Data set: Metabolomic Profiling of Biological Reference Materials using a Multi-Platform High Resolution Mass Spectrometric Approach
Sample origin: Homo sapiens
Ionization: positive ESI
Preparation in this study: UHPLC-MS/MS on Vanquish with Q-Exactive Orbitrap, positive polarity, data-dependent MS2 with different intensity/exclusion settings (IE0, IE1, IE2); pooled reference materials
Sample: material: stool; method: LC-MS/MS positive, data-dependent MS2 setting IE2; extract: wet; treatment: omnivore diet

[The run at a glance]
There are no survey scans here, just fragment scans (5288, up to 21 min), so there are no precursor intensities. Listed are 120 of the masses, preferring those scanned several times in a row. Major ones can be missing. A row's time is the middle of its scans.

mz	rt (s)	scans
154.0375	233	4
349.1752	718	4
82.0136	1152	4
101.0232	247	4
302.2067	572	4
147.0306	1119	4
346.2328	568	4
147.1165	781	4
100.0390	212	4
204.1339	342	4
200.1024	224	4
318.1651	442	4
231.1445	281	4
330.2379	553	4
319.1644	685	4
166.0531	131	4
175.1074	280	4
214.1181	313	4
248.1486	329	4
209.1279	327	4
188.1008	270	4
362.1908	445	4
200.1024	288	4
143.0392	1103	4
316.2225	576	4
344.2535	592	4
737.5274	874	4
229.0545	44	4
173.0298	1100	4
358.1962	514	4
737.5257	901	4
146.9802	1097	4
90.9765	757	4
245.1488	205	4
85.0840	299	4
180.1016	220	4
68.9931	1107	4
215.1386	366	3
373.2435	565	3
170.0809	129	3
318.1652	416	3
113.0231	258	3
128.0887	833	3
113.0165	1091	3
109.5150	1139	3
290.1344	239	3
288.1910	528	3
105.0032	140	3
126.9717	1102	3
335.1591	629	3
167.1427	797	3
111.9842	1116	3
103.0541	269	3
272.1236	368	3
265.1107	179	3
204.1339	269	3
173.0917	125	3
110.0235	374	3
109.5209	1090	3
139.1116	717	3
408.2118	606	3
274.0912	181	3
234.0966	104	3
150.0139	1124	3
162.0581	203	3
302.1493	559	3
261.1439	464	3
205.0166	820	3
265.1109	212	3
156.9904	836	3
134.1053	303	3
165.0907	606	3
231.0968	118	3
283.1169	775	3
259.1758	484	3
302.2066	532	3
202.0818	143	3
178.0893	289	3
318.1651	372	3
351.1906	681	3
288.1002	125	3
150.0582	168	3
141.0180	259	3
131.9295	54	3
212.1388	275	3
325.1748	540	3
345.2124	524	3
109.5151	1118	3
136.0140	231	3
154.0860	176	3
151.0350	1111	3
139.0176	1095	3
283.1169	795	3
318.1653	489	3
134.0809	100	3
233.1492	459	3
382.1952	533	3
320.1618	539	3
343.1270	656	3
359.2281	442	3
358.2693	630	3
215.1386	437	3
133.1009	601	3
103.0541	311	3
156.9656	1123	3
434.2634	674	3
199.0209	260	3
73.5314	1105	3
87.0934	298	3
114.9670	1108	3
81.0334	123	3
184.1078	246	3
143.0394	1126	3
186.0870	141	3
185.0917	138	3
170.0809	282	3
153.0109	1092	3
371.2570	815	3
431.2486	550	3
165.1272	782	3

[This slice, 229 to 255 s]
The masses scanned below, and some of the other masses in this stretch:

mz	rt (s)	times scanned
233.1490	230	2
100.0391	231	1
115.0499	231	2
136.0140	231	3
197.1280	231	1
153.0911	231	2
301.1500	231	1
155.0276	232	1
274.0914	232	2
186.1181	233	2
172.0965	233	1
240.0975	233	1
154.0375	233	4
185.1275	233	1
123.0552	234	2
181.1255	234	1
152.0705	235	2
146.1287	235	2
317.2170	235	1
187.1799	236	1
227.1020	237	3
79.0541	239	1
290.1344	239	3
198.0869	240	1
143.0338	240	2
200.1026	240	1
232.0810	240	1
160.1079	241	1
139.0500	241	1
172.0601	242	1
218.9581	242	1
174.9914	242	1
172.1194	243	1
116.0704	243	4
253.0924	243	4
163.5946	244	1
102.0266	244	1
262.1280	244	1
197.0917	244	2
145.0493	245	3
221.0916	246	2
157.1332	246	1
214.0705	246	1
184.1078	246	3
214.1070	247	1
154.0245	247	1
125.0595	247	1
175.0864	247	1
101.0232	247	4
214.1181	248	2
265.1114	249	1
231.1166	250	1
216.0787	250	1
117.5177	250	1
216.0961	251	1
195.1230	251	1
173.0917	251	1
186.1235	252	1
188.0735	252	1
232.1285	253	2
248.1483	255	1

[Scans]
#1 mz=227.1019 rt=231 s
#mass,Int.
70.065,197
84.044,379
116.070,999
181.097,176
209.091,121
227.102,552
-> [M+H]+ of PyroGlu-Pro (C10H14N2O4); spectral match. O=C1CCC(C(=O)N2CCCC2C(=O)O)N1 A positional isomer or stereoisomer could give the same spectrum.
Peak formulas, by exact mass: m/z 70.065 C4H8N+ pyrrolinium (proline/pyrrolidine immonium); m/z 84.044 C4H6NO+; m/z 116.070 C5H10NO2+; m/z 181.097 C9H13N2O2+; m/z 209.091 C10H13N2O3+; m/z 227.102 C10H15N2O4+ precursor

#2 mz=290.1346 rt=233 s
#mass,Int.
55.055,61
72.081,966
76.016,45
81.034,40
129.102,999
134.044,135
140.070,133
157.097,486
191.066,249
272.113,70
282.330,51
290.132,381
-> C11H20N3O6+; most likely C11H19N3O6 as [M+H]+. No structure assigned.
Peak formulas, by exact mass: m/z 55.055 C4H7+; m/z 72.081 C4H10N+; m/z 81.034 C5H5O+; m/z 129.102 C6H13N2O+; m/z 134.044 C4H8NO4+; m/z 140.070 C7H10NO2+; m/z 157.097 C7H13N2O2+; m/z 191.066 C6H11N2O5+; m/z 290.132 C11H20N3O6+ precursor
Candidates for C11H19N3O6 [M+H]+, with the chance of each: Val-Gly-Asp, CC(C)C(N)C(=O)NCC(=O)NC(CC(=O)O)C(=O)O, p=50%; not listed, p=50%

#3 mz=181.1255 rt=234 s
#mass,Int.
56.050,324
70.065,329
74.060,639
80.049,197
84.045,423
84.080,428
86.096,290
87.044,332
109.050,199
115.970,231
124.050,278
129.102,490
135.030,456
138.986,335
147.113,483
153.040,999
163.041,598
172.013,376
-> No confident match or formula.

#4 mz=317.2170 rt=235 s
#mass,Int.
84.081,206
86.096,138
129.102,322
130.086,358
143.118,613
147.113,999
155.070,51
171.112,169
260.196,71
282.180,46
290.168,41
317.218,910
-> [M+H]+ of C14H28N4O4; a weak lead is alanylvalyllysine, CC(N)C(=O)NC(C(=O)NC(CCCCN)C(=O)O)C(C)C or something close to it. Class: Polypeptides.
Peak formulas, by exact mass: m/z 84.081 C5H10N+; m/z 86.096 C5H12N+; m/z 129.102 C6H13N2O+; m/z 130.086 C6H12NO2+; m/z 143.118 C7H15N2O+; m/z 147.113 C6H15N2O2+; m/z 155.070 C8H11O3+; m/z 171.112 C8H15N2O2+; m/z 260.196 C12H26N3O3+; m/z 317.218 C14H29N4O4+ precursor
Candidates for C14H28N4O4 [M+H]+, with the chance of each: alanylvalyllysine, CC(N)C(=O)NC(C(=O)NC(CCCCN)C(=O)O)C(C)C, p=14%; not listed, p=86%

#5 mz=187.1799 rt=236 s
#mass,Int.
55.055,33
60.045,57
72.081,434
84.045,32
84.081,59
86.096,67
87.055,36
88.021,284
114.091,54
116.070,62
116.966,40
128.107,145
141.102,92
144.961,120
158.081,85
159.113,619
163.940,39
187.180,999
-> Ion formula C10H23N2O+; adduct and structure open.

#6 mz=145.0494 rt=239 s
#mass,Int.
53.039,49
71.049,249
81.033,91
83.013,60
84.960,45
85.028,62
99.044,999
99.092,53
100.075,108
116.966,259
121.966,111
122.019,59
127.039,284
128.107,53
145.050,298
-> Ion formula C6H9O4+; adduct and structure open.
Peak formulas, by exact mass: m/z 53.039 C4H5+; m/z 71.049 C4H7O+; m/z 81.033 C5H5O+; m/z 83.013 C4H3O2+; m/z 85.028 C4H5O2+; m/z 99.044 C5H7O2+; m/z 127.039 C6H7O3+; m/z 145.050 C6H9O4+ precursor

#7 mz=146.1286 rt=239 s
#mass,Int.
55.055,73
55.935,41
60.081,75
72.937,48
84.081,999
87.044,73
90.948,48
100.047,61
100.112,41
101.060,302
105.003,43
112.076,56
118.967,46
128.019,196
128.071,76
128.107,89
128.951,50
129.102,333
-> C6H16N3O+; most likely C6H15N3O as [M+H]+. No structure assigned. Class: Carboxylic acids and derivatives.
Peak formulas, by exact mass: m/z 55.055 C4H7+; m/z 60.081 C3H10N+; m/z 84.081 C5H10N+; m/z 129.102 C6H13N2O+
Candidates for C6H15N3O [M+H]+, with the chance of each: Lysinamide, NCCCCC(N)C(N)=O, p=48%; not listed, p=52%

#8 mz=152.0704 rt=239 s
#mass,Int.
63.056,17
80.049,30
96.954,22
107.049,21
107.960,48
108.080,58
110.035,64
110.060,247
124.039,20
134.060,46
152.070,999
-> Ion formula C8H10NO2+; adduct and structure open.
Peak formulas, by exact mass: m/z 80.049 C5H6N+; m/z 107.049 C7H7O+; m/z 108.080 C7H10N+; m/z 110.060 C6H8NO+; m/z 124.039 C6H6NO2+; m/z 134.060 C8H8NO+; m/z 152.070 C8H10NO2+ precursor

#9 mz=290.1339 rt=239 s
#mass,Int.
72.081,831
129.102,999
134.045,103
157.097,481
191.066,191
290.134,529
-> C11H20N3O6+; most likely C11H19N3O6 as [M+H]+. No structure assigned.
Peak formulas, by exact mass: m/z 72.081 C4H10N+; m/z 129.102 C6H13N2O+; m/z 134.045 C4H8NO4+; m/z 157.097 C7H13N2O2+; m/z 191.066 C6H11N2O5+; m/z 290.134 C11H20N3O6+ precursor
Candidates for C11H19N3O6 [M+H]+, with the chance of each: Val-Gly-Asp, CC(C)C(N)C(=O)NCC(=O)NC(CC(=O)O)C(=O)O, p=50%; not listed, p=50%

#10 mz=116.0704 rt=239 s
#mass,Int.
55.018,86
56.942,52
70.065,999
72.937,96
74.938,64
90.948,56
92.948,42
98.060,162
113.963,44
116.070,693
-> Ion formula C5H10NO2+; adduct and structure open. Class: Carboxylic acids and derivatives. May be an in-source fragment.
Peak formulas, by exact mass: m/z 55.018 C3H3O+; m/z 70.065 C4H8N+; m/z 98.060 C5H8NO+; m/z 116.070 C5H10NO2+ precursor

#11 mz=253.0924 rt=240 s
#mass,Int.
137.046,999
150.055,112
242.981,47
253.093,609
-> C10H13N4O4+; most likely C10H12N4O4 as [M+H]+. No structure assigned.
Peak formulas, by exact mass: m/z 137.046 C5H5N4O+; m/z 150.055 C8H8NO2+; m/z 253.093 C10H13N4O4+ precursor
Candidates for C10H12N4O4 [M+H]+, with the chance of each: O=c1[nH]cnc2c1ncn2C1COC(CO)C1O, p=10%; Deoxyinosine, O=c1[nH]cnc2c1ncn2C1CC(O)C(CO)O1, p=4%; not listed, p=86%

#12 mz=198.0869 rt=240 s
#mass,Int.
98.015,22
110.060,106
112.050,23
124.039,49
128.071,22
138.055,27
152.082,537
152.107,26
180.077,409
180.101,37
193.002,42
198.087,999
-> C8H12N3O3+; most likely C8H11N3O3 as [M+H]+. No structure assigned. Class: Diazines.
Peak formulas, by exact mass: m/z 110.060 C6H8NO+; m/z 112.050 C4H6N3O+; m/z 124.039 C6H6NO2+; m/z 128.071 C6H10NO2+; m/z 138.055 C7H8NO2+; m/z 152.082 C7H10N3O+; m/z 180.077 C8H10N3O2+; m/z 198.087 C8H12N3O3+ precursor
Candidates for C8H11N3O3 [M+H]+, with the chance of each: 3-(2-amino-4-methyl-6-oxo-1H-pyrimidin-5-yl)propanoic acid, Cc1nc(N)[nH]c(=O)c1CCC(=O)O, p=29%; 3-(3-methoxy-5-methyl-1,2,4-triazin-6-yl)propanoic acid, COc1nnc(CCC(=O)O)c(C)n1, p=3%; not listed, p=68%

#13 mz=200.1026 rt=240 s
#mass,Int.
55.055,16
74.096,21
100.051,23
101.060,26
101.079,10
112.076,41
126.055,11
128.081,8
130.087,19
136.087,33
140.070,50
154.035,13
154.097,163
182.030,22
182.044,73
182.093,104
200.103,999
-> Ion formula C8H14N3O3+; adduct and structure open.
Peak formulas, by exact mass: m/z 55.055 C4H7+; m/z 74.096 C4H12N+; m/z 100.051 C3H6N3O+; m/z 101.060 C5H9O2+; m/z 112.076 C6H10NO+; m/z 126.055 C6H8NO2+; m/z 128.081 C5H10N3O+; m/z 130.087 C6H12NO2+; m/z 136.087 C7H10N3+; m/z 140.070 C7H10NO2+; m/z 154.097 C7H12N3O+; m/z 182.093 C8H12N3O2+; m/z 200.103 C8H14N3O3+ precursor

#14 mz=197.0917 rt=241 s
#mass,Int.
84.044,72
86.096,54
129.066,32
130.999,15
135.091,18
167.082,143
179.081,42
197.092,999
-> C9H13N2O3+; most likely C9H12N2O3 as [M+H]+. No structure assigned.
Peak formulas, by exact mass: m/z 84.044 C4H6NO+; m/z 129.066 C5H9N2O2+; m/z 135.091 C8H11N2+; m/z 167.082 C8H11N2O2+; m/z 179.081 C9H11N2O2+; m/z 197.092 C9H13N2O3+ precursor

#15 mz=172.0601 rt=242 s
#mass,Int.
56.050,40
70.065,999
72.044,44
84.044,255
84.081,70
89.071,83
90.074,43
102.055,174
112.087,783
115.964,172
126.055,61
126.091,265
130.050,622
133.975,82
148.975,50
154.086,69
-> Ion formula C7H10NO4+; adduct and structure open.
Peak formulas, by exact mass: m/z 56.050 C3H6N+; m/z 70.065 C4H8N+; m/z 72.044 C3H6NO+; m/z 84.044 C4H6NO+; m/z 84.081 C5H10N+; m/z 102.055 C4H8NO2+; m/z 126.055 C6H8NO2+; m/z 130.050 C5H8NO3+
Candidates for C7H11NO5 [M+H-H2O]+, with the chance of each: N-acetyl-dl-glutamic acid, CC(=O)NC(CCC(=O)O)C(=O)O, p=13%; not listed, p=87%

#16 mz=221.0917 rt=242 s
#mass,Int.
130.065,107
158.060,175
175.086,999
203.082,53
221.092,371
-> C11H13N2O3+; most likely C11H12N2O3 as [M+H]+. No structure assigned.
Peak formulas, by exact mass: m/z 130.065 C9H8N+; m/z 158.060 C10H8NO+; m/z 175.086 C10H11N2O+; m/z 203.082 C11H11N2O2+; m/z 221.092 C11H13N2O3+ precursor
Candidates for C11H12N2O3 [M+H]+, with the chance of each: Oxindolylalanine, NC(CC1C(=O)Nc2ccccc21)C(=O)O, p=38%; O=C(O)C1CC2c3ccccc3NOC2N1, p=4%; 2-(3-amino-2-oxo-3,4-dihydro-1H-quinolin-4-yl)acetic acid, NC1C(=O)Nc2ccccc2C1CC(=O)O, p=4%; O=C(O)C1CC2(O)c3ccccc3NC2N1, p=3%; not listed, p=51%

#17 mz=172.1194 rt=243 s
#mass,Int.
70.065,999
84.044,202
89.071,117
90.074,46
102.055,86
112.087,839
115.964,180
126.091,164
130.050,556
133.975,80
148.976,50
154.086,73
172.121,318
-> Ion formula C6H14N5O+; adduct and structure open. A better scan would help confirm this.
Peak formulas, by exact mass: m/z 70.065 C4H8N+; m/z 84.044 C4H6NO+; m/z 89.071 C3H9N2O+; m/z 112.087 C5H10N3+; m/z 172.121 C6H14N5O+ precursor

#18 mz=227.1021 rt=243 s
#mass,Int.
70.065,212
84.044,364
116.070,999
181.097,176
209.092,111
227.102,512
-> C10H14N2O4, seen as [M+H]+. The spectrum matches PyroGlu-Pro, C(=O)(C1CCC(=O)N1)N1CCCC1C(=O)O (MSI level 2).
Peak formulas, by exact mass: m/z 70.065 C4H8N+ pyrrolinium (proline/pyrrolidine immonium); m/z 84.044 C4H6NO+; m/z 116.070 C5H10NO2+; m/z 181.097 C9H13N2O2+; m/z 209.092 C10H13N2O3+; m/z 227.102 C10H15N2O4+ precursor

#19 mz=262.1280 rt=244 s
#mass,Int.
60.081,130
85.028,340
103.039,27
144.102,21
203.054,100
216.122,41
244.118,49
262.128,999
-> Lipid: CAR 4:1;O2 (C11H19NO6, [M+H]+).
Peak formulas, by exact mass: m/z 60.081 C3H10N+; m/z 85.028 C4H5O2+; m/z 103.039 C4H7O3+; m/z 144.102 C7H14NO2+; m/z 203.054 C8H11O6+; m/z 216.122 C10H18NO4+; m/z 244.118 C11H18NO5+; m/z 262.128 C11H20NO6+ precursor

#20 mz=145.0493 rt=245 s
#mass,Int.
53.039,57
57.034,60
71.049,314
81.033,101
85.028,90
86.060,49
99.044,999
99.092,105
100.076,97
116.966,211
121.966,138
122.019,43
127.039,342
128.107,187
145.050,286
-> Ion formula C6H9O4+; adduct and structure open.
Peak formulas, by exact mass: m/z 53.039 C4H5+; m/z 57.034 C3H5O+; m/z 71.049 C4H7O+; m/z 81.033 C5H5O+; m/z 85.028 C4H5O2+; m/z 99.044 C5H7O2+; m/z 127.039 C6H7O3+; m/z 145.050 C6H9O4+ precursor

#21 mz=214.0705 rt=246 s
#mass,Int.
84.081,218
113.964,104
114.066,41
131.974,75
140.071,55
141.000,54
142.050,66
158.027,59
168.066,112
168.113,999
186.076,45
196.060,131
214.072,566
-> Tentative composition C9H12NO5+.

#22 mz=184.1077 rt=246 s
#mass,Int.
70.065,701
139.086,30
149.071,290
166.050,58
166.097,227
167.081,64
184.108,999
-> Ion formula C8H14N3O2+; adduct and structure open.
Peak formulas, by exact mass: m/z 70.065 C4H8N+; m/z 139.086 C7H11N2O+; m/z 149.071 C8H9N2O+; m/z 166.097 C8H12N3O+; m/z 167.081 C8H11N2O2+; m/z 184.108 C8H14N3O2+ precursor

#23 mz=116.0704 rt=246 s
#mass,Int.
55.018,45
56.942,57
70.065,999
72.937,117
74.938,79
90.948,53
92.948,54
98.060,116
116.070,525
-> Ion formula C5H10NO2+; adduct and structure open. Class: Carboxylic acids and derivatives. May be an in-source fragment.
Peak formulas, by exact mass: m/z 55.018 C3H3O+; m/z 70.065 C4H8N+; m/z 98.060 C5H8NO+; m/z 116.070 C5H10NO2+ precursor

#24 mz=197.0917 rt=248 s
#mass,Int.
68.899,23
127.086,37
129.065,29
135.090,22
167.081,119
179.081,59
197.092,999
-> C9H13N2O3+; most likely C9H12N2O3 as [M+H]+. No structure assigned.
Peak formulas, by exact mass: m/z 127.086 C6H11N2O+; m/z 129.065 C5H9N2O2+; m/z 167.081 C8H11N2O2+; m/z 179.081 C9H11N2O2+; m/z 197.092 C9H13N2O3+ precursor

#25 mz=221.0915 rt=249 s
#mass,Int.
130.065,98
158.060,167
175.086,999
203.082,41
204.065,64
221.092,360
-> C11H13N2O3+; most likely C11H12N2O3 as [M+H]+. No structure assigned. Class: Indoles and derivatives.
Peak formulas, by exact mass: m/z 130.065 C9H8N+; m/z 158.060 C10H8NO+; m/z 175.086 C10H11N2O+; m/z 203.082 C11H11N2O2+; m/z 204.065 C11H10NO3+; m/z 221.092 C11H13N2O3+ precursor
Candidates for C11H12N2O3 [M+H]+, with the chance of each: Oxindolylalanine, NC(CC1C(=O)Nc2ccccc21)C(=O)O, p=38%; O=C(O)C1CC2c3ccccc3NOC2N1, p=4%; 2-(3-amino-2-oxo-3,4-dihydro-1H-quinolin-4-yl)acetic acid, NC1C(=O)Nc2ccccc2C1CC(=O)O, p=4%; O=C(O)C1CC2(O)c3ccccc3NC2N1, p=3%; not listed, p=51%

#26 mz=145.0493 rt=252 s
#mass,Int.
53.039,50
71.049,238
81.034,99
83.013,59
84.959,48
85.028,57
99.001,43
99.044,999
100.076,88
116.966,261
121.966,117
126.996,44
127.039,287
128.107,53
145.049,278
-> Ion formula C6H9O4+; adduct and structure open.
Peak formulas, by exact mass: m/z 53.039 C4H5+; m/z 71.049 C4H7O+; m/z 81.034 C5H5O+; m/z 83.013 C4H3O2+; m/z 85.028 C4H5O2+; m/z 99.044 C5H7O2+; m/z 127.039 C6H7O3+; m/z 145.049 C6H9O4+ precursor

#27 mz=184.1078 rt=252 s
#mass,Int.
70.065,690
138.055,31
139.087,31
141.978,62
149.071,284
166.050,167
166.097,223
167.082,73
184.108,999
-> Ion formula C8H14N3O2+; adduct and structure open.
Peak formulas, by exact mass: m/z 70.065 C4H8N+; m/z 138.055 C7H8NO2+; m/z 139.087 C7H11N2O+; m/z 149.071 C8H9N2O+; m/z 166.097 C8H12N3O+; m/z 167.082 C8H11N2O2+; m/z 184.108 C8H14N3O2+ precursor

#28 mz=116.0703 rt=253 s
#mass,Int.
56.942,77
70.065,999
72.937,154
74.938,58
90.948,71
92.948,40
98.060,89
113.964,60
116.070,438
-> Ion formula C5H10NO2+; adduct and structure open. Class: Carboxylic acids and derivatives. May be an in-source fragment.
Peak formulas, by exact mass: m/z 70.065 C4H8N+; m/z 98.060 C5H8NO+; m/z 116.070 C5H10NO2+ precursor

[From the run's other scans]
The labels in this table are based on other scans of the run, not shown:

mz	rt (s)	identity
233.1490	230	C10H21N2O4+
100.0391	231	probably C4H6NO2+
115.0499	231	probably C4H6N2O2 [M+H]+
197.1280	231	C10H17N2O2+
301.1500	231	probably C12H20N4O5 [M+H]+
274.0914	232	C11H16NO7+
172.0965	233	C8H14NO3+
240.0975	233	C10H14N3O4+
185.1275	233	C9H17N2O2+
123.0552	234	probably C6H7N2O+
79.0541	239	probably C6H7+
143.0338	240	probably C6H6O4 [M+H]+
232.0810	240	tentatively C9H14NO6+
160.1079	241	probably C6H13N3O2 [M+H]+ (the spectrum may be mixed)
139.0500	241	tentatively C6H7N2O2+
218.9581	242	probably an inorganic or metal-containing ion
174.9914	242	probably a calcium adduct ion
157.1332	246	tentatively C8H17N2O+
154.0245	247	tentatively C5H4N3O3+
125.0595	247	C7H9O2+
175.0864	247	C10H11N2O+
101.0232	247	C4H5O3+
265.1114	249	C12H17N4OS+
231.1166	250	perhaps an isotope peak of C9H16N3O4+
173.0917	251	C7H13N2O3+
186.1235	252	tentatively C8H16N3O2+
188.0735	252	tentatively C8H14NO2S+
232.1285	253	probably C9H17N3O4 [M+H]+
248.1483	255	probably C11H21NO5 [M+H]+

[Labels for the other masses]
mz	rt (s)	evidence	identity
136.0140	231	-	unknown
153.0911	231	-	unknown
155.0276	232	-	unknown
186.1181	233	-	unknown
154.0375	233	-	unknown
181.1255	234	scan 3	unknown
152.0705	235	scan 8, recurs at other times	C8H10NO2+ (perhaps background, or a peak's tail)
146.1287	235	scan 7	probably C6H15N3O [M+H]+
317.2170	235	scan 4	tentatively alanylvalyllysine or an isomer, C14H28N4O4 [M+H]+
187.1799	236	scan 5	probably C10H23N2O+
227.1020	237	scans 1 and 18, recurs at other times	putatively PyroGlu-Pro, C10H14N2O4 [M+H]+ (perhaps background, or a peak's tail)
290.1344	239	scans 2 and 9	probably C11H19N3O6 [M+H]+
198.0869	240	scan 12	probably C8H11N3O3 [M+H]+
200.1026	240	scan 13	C8H14N3O3+
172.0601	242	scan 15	C7H10NO4+
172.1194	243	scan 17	probably C6H14N5O+
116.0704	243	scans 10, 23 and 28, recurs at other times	C5H10NO2+ (perhaps background, or a peak's tail)
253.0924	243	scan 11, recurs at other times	probably C10H12N4O4 [M+H]+ (perhaps background, or a peak's tail)
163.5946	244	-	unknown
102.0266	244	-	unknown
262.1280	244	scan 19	CAR 4:1;O2, C11H19NO6 [M+H]+
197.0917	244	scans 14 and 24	probably C9H12N2O3 [M+H]+
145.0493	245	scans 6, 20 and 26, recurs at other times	C6H9O4+ (perhaps background, or a peak's tail)
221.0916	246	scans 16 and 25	probably C11H12N2O3 [M+H]+
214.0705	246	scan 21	tentatively C9H12NO5+
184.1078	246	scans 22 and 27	C8H14N3O2+
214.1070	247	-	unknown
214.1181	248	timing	probably [M+NH4]+ of the molecule that gives 197.0917 (C9H12N2O3)
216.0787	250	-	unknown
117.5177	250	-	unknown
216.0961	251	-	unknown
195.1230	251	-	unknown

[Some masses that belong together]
- At 244 s, 2 masses probably come from one molecule, C9H12N2O3: 197.0917 [M+H]+ and 214.1181 [M+NH4]+.